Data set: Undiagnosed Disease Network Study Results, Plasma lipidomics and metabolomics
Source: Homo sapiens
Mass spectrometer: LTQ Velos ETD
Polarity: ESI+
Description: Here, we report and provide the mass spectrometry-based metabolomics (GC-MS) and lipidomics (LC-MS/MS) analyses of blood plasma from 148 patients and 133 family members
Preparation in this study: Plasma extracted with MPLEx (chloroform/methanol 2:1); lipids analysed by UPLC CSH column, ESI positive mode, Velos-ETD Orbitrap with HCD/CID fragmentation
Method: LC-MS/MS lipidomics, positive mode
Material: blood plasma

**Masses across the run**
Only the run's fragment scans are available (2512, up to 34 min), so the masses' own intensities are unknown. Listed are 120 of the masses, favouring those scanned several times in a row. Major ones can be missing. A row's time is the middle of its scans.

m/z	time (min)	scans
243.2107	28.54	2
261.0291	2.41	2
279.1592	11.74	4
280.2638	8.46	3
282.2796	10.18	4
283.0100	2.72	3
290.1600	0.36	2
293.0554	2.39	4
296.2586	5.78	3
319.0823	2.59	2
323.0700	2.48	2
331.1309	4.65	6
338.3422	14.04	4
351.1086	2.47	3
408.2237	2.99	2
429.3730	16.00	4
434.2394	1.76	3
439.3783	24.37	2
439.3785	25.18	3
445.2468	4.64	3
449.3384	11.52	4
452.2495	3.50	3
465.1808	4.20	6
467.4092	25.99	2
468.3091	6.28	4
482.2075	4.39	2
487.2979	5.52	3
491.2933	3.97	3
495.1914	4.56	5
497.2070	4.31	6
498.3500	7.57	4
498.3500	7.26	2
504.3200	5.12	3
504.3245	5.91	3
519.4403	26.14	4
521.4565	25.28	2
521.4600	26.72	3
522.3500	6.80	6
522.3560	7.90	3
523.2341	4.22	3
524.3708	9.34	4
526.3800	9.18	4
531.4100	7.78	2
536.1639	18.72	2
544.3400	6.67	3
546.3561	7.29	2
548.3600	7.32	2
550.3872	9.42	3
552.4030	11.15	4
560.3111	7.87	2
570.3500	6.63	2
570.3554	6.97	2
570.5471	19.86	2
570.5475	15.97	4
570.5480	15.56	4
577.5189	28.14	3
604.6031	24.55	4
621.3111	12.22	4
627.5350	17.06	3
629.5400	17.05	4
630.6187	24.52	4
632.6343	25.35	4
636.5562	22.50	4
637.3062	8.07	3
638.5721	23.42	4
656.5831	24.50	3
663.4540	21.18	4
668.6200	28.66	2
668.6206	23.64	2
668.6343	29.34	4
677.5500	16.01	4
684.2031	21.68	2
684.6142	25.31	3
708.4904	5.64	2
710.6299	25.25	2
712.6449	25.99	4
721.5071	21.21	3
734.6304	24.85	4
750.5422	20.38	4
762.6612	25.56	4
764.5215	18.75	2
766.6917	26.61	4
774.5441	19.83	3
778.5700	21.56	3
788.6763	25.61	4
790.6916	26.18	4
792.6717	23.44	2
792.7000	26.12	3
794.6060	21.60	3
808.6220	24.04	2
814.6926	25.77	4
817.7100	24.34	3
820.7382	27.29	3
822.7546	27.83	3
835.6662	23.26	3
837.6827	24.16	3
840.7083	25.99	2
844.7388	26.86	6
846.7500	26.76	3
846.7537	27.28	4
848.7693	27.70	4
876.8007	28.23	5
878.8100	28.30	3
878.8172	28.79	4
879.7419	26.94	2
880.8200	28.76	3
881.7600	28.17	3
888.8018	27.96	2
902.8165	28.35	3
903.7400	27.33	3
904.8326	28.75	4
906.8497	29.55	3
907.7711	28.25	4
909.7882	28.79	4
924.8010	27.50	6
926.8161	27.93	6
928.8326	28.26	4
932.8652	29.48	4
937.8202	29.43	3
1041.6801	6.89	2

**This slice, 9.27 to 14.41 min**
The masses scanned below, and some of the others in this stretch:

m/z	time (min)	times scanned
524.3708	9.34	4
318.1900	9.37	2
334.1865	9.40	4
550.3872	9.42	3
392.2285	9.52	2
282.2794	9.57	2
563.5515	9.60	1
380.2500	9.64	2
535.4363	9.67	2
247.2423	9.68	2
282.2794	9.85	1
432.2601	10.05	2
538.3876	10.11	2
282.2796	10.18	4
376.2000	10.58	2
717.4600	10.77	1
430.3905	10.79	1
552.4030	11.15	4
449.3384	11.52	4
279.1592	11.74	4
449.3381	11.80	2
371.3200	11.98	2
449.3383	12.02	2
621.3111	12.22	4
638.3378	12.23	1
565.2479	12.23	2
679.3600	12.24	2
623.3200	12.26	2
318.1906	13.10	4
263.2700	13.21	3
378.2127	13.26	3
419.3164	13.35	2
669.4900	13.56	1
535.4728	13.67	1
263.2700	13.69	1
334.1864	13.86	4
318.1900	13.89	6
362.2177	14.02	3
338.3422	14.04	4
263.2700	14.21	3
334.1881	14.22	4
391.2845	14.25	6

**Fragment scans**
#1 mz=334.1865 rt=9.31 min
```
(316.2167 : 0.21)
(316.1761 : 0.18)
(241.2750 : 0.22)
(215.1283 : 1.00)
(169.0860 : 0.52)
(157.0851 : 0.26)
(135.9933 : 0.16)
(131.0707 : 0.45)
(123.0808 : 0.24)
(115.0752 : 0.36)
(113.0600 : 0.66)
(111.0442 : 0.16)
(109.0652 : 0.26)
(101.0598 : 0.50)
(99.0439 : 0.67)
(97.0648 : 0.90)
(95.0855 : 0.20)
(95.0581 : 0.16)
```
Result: Ion formula probably C15H28NO7+. The call may need more than this one scan.
Assigned peaks: 95.0855 = C7H11+; 97.0648 = C6H9O+; 99.0439 = C5H7O2+; 101.0598 = C5H9O2+; 109.0652 = C7H9O+; 111.0442 = C6H7O2+; 113.0600 = C6H9O2+; 115.0752 = C6H11O2+; 123.0808 = C8H11O+; 131.0707 = C6H11O3+; 169.0860 = C9H13O3+; 215.1283 = C11H19O4+; 316.1761 = C15H26NO6+ (loss of H2O)

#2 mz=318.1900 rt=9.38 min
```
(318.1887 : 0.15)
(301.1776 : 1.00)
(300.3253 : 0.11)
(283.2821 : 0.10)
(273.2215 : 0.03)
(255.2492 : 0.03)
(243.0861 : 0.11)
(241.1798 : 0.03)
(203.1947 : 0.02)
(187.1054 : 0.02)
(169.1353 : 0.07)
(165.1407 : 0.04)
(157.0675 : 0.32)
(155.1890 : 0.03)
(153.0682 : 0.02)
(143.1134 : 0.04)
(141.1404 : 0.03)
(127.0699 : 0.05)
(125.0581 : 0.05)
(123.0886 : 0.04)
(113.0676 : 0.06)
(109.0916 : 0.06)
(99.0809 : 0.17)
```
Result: Ion formula C15H28NO6+; adduct and structure open. A better scan would help confirm this. Much of the strong signal is not assigned to this ion.

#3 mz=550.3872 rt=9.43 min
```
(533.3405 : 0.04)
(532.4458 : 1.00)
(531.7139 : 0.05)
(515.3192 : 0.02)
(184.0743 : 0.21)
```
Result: Ion formula probably C28H57NO7P+. Much of the strong signal is not assigned to this ion.

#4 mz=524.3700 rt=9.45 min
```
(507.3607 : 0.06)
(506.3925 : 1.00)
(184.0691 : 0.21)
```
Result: Ion formula C26H55NO7P+; adduct and structure open. A better scan would help confirm this. Much of the strong signal is not assigned to this ion.

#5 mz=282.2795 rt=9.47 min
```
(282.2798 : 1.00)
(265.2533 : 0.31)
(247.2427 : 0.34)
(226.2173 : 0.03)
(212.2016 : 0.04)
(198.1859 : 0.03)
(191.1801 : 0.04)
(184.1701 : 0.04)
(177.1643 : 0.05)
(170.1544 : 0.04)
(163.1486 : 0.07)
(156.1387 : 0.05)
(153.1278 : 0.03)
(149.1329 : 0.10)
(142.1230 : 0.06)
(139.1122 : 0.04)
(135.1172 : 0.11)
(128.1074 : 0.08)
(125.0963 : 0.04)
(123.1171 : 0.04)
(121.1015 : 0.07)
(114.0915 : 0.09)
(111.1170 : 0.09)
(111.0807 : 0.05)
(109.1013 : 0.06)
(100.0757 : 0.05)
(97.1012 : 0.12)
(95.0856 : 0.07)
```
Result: A weak lead: FA 18:1 amide, C18H35NO, [M+H]+.
Assigned peaks: 95.0856 = C7H11+; 97.1012 = C7H13+; 100.0757 = C5H10NO+; 109.1013 = C8H13+; 111.0807 = C7H11O+; 111.1170 = C8H15+; 114.0915 = C6H12NO+; 121.1015 = C9H13+; 123.1171 = C9H15+; 125.0963 = C8H13O+; 128.1074 = C7H14NO+; 135.1172 = C10H15+; 139.1122 = C9H15O+; 142.1230 = C8H16NO+; 149.1329 = C11H17+; 153.1278 = C10H17O+; 156.1387 = C9H18NO+; 170.1544 = C10H20NO+; 184.1701 = C11H22NO+ (loss of C7H14); 198.1859 = C12H24NO+ (loss of C6H12); 212.2016 = C13H26NO+ (loss of C5H10); 226.2173 = C14H28NO+ (loss of C4H8); 247.2427 = C18H31+ (loss of H2O + NH3); 265.2533 = C18H33O+ (loss of NH3); 282.2798 = C18H36NO+ precursor

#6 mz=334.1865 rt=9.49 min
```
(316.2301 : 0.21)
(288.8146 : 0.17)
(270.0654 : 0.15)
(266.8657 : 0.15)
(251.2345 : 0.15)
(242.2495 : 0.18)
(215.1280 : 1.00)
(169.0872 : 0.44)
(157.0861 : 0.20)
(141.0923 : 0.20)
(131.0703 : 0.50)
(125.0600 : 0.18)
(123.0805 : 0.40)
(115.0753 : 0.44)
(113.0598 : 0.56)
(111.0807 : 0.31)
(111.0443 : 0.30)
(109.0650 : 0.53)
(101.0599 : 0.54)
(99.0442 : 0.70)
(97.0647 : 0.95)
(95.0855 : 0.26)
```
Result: Ion formula probably C15H28NO7+. The call may need more than this one scan.
Assigned peaks: 95.0855 = C7H11+; 97.0647 = C6H9O+; 99.0442 = C5H7O2+; 101.0599 = C5H9O2+; 109.0650 = C7H9O+; 111.0443 = C6H7O2+; 111.0807 = C7H11O+; 113.0598 = C6H9O2+; 115.0753 = C6H11O2+; 123.0805 = C8H11O+; 125.0600 = C7H9O2+; 131.0703 = C6H11O3+; 157.0861 = C8H13O3+; 215.1280 = C11H19O4+

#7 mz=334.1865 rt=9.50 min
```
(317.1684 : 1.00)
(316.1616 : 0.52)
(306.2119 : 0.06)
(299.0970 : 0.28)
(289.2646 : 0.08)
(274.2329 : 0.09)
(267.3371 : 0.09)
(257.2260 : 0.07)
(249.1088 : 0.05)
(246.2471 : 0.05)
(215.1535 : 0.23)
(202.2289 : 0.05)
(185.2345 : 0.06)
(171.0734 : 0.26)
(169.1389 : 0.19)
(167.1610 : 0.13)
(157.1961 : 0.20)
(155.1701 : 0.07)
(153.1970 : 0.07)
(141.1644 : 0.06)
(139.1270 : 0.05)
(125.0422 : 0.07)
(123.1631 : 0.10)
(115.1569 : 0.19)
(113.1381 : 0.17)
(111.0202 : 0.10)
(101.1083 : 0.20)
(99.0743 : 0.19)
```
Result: Fragments with one fitting formula: 141.1644 C10H21+, 101.1083 C5H13N2+.

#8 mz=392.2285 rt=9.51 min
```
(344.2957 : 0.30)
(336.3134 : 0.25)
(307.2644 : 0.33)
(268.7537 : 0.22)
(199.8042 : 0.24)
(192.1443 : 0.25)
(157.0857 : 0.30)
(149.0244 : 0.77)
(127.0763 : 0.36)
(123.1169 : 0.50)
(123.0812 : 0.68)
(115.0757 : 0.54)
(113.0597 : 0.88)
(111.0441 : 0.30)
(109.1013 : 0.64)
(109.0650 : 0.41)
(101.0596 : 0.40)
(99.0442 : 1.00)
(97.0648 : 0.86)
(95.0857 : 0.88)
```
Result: Formula candidates: C18H34NO8+ 0.67. If right, neutral C18H30O8, [M+NH4]+. If C18H34NO8+: fragment formulas: 157.0857 C8H13O3+, 149.0244 C8H5O3+, 127.0763 C7H11O2+, 123.1169 C9H15+, 123.0812 C8H11O+, 115.0757 C6H11O2+, 113.0597 C6H9O2+, 111.0441 C6H7O2+, 109.1013 C8H13+, 109.0650 C7H9O+, 101.0596 C5H9O2+, 99.0442 C5H7O2+, 97.0648 C6H9O+, 95.0857 C7H11+.

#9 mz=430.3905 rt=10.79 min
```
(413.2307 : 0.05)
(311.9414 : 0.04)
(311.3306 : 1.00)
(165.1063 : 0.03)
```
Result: Formula candidates: C25H52NO4+ 0.50.

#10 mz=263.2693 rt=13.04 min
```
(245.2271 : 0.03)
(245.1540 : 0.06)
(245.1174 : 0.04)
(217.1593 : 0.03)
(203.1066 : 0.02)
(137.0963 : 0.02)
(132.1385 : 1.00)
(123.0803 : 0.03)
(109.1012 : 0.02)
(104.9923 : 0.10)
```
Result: Ion formula probably C14H35N2O2+.
Assigned peaks: 132.1385 = C7H18NO+

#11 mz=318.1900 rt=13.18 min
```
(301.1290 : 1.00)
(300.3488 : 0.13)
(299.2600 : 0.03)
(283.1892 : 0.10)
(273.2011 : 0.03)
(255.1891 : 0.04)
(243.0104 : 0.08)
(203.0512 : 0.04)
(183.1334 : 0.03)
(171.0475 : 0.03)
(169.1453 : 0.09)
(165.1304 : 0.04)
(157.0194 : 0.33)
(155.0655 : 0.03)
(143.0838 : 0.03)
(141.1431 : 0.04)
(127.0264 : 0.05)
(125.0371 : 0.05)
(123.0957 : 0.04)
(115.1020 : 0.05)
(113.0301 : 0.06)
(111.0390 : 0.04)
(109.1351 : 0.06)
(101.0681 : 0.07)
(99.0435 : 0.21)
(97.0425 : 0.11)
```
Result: Ion formula C15H28NO6+; adduct and structure open. A better scan would help confirm this. Much of the strong signal is not assigned to this ion.

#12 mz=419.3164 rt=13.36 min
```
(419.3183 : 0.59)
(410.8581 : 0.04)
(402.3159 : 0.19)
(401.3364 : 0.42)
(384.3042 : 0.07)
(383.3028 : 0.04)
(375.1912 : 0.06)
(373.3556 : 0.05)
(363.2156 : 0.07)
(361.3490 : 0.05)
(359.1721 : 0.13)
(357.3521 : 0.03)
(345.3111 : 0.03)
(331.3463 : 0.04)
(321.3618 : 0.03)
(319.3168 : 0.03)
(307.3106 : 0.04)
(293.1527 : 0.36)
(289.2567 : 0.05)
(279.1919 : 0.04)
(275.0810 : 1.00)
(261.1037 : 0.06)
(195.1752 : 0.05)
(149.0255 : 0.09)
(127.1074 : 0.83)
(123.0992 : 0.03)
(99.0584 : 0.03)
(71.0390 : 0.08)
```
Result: Ion formula C26H43O4+; adduct and structure open. A better scan would help confirm this. Much of the strong signal is not assigned to this ion.

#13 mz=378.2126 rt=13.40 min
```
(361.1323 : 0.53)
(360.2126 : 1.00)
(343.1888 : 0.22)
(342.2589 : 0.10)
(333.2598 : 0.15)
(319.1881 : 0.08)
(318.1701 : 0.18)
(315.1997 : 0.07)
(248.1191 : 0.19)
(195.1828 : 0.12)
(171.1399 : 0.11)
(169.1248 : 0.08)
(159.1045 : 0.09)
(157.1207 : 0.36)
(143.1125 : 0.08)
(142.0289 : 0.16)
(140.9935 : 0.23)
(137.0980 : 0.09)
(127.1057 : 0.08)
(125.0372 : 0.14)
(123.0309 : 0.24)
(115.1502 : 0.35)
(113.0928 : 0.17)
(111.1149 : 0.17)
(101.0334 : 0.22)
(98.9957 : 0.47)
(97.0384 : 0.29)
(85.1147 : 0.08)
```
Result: Ion formula probably C17H32NO8+. A better scan would help confirm this.

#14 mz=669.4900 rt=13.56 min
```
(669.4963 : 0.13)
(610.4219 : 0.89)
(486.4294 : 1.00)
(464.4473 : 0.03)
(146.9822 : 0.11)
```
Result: Ion C35H71N2NaO6P+, likely [M+Na]+ of C35H71N2O6P; structure open. Class: Sphingolipids.
Assigned peaks: 146.9822 = C2H5NaO4P+; 610.4219 = C32H62NNaO6P+ (loss of C3H9N); 669.4963 = C35H71N2NaO6P+ precursor

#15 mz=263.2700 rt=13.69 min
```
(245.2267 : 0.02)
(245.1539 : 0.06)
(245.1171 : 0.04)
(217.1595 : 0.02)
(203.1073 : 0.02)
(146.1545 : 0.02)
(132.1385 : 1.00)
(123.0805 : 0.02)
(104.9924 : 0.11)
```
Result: Ion formula probably C14H35N2O2+.
Assigned peaks: 132.1385 = C7H18NO+

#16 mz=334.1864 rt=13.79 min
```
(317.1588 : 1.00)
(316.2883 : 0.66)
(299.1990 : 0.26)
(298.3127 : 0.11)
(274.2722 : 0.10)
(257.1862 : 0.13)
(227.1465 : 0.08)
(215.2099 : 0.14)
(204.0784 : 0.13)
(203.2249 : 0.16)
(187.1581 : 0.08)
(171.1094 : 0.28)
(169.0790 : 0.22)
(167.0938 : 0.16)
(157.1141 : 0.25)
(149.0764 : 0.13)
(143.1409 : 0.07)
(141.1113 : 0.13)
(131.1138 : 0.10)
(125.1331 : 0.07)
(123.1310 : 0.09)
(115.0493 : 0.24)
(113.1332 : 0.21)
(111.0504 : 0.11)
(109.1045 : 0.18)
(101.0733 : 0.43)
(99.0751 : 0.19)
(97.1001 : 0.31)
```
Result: Fragments with one fitting formula: 125.1331 C9H17+, 113.1332 C8H17+.

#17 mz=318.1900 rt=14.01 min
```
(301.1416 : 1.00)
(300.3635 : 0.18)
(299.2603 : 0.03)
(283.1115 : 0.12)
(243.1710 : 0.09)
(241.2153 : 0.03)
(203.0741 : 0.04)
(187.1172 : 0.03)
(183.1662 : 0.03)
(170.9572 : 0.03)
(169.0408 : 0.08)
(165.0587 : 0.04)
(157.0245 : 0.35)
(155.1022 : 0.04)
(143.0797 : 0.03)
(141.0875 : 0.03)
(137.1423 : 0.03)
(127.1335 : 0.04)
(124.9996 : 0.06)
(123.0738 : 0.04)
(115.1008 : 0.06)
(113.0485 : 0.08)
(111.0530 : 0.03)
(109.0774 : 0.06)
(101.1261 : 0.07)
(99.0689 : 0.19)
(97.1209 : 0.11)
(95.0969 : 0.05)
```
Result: Ion formula C15H28NO6+; adduct and structure open. A better scan would help confirm this. Much of the strong signal is not assigned to this ion.

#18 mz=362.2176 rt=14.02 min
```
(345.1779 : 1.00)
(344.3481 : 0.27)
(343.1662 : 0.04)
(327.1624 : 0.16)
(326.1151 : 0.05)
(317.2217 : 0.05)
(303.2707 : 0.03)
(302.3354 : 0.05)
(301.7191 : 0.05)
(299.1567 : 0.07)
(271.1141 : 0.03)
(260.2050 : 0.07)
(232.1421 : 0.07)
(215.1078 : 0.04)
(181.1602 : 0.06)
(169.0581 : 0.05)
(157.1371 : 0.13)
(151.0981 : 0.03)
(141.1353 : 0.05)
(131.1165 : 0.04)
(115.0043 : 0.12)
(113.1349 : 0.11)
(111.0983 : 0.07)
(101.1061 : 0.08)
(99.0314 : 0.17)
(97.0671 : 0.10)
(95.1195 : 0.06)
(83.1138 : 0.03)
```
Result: Ion formula probably C17H32NO7+. A better scan would help confirm this.

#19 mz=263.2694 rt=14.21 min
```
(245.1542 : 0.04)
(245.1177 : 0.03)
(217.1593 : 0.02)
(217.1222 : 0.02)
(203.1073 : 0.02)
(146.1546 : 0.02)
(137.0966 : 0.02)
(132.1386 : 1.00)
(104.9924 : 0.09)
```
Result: Ion formula probably C14H35N2O2+.
Assigned peaks: 132.1386 = C7H18NO+

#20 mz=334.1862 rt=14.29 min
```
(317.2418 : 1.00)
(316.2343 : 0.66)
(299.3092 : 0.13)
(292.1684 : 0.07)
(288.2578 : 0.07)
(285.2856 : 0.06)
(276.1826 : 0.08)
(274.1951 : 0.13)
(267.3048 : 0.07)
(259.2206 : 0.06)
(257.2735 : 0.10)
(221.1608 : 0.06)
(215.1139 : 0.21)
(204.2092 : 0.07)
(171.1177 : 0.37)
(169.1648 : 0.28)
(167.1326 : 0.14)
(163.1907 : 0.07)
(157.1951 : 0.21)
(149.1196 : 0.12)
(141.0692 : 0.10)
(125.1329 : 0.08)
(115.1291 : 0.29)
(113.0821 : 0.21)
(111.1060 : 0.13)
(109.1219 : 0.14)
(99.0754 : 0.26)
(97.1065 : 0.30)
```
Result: Fragments with one fitting formula: 171.1177 C13H15+, 125.1329 C9H17+, 113.0821 C4H9N4+.

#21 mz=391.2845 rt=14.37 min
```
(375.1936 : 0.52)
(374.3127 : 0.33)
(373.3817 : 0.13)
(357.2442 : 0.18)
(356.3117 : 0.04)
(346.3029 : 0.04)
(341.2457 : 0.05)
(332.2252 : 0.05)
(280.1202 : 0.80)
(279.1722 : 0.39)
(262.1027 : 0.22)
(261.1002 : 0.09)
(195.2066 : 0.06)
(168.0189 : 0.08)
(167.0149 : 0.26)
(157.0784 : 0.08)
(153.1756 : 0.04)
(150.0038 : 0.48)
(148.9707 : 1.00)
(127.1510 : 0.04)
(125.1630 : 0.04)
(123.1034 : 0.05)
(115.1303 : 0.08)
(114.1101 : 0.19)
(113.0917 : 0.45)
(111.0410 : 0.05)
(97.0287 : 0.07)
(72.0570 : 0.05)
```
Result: Ion formula probably C24H39O4+. Much of the strong signal is not assigned to this ion.

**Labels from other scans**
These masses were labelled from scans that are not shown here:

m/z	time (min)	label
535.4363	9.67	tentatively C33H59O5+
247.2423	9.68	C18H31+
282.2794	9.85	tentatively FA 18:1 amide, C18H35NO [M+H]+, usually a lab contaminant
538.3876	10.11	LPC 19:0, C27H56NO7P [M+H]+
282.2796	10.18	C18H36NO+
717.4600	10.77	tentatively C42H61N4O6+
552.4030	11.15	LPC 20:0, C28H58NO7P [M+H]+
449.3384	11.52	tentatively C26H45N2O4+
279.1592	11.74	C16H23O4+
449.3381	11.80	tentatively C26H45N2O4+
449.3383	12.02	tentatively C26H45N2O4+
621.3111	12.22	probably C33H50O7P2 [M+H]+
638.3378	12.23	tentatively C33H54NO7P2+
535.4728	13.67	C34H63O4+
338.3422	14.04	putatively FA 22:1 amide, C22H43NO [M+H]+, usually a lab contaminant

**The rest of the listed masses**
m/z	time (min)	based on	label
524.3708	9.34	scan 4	probably C26H55NO7P+ (the spectrum may be mixed)
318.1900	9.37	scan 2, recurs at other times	probably C15H28NO6+ (the spectrum may be mixed) (perhaps background, or a peak's tail)
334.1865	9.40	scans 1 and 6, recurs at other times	tentatively C15H28NO7+ (perhaps background, or a peak's tail)
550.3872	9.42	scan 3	tentatively C28H57NO7P+ (the spectrum may be mixed)
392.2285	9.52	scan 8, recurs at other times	unknown (perhaps background, or a peak's tail)
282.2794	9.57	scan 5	tentatively FA 18:1 amide, C18H35NO [M+H]+, usually a lab contaminant
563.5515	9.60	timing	probably [2M+H]+ of the molecule that gives 282.2794 (tentatively FA 18:1 amide), usually a lab contaminant
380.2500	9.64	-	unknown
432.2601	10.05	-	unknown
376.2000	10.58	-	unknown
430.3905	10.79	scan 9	unknown
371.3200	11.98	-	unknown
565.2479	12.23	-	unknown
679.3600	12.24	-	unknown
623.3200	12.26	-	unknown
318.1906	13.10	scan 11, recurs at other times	probably C15H28NO6+ (the spectrum may be mixed) (perhaps background, or a peak's tail)
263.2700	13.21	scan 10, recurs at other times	tentatively C14H35N2O2+ (perhaps background, or a peak's tail)
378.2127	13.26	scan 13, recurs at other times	tentatively C17H32NO8+ (perhaps background, or a peak's tail)
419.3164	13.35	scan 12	probably C26H43O4+ (the spectrum may be mixed)
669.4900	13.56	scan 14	probably C35H71N2O6P [M+Na]+
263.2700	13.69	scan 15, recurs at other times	tentatively C14H35N2O2+ (perhaps background, or a peak's tail)
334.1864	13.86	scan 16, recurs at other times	unknown (perhaps background, or a peak's tail)
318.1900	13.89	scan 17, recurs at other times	probably C15H28NO6+ (the spectrum may be mixed) (perhaps background, or a peak's tail)
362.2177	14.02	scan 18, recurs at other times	tentatively C17H32NO7+ (perhaps background, or a peak's tail)
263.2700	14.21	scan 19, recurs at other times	tentatively C14H35N2O2+ (perhaps background, or a peak's tail)
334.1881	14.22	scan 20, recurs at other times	unknown (perhaps background, or a peak's tail)
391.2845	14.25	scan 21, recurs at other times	tentatively C24H39O4+ (the spectrum may be mixed) (perhaps background, or a peak's tail)

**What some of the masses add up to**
- At 9.57 min, 2 masses probably come from one molecule, tentatively FA 18:1 amide (C18H35NO), usually a lab contaminant: 282.2794 [M+H]+ and 563.5515 [2M+H]+.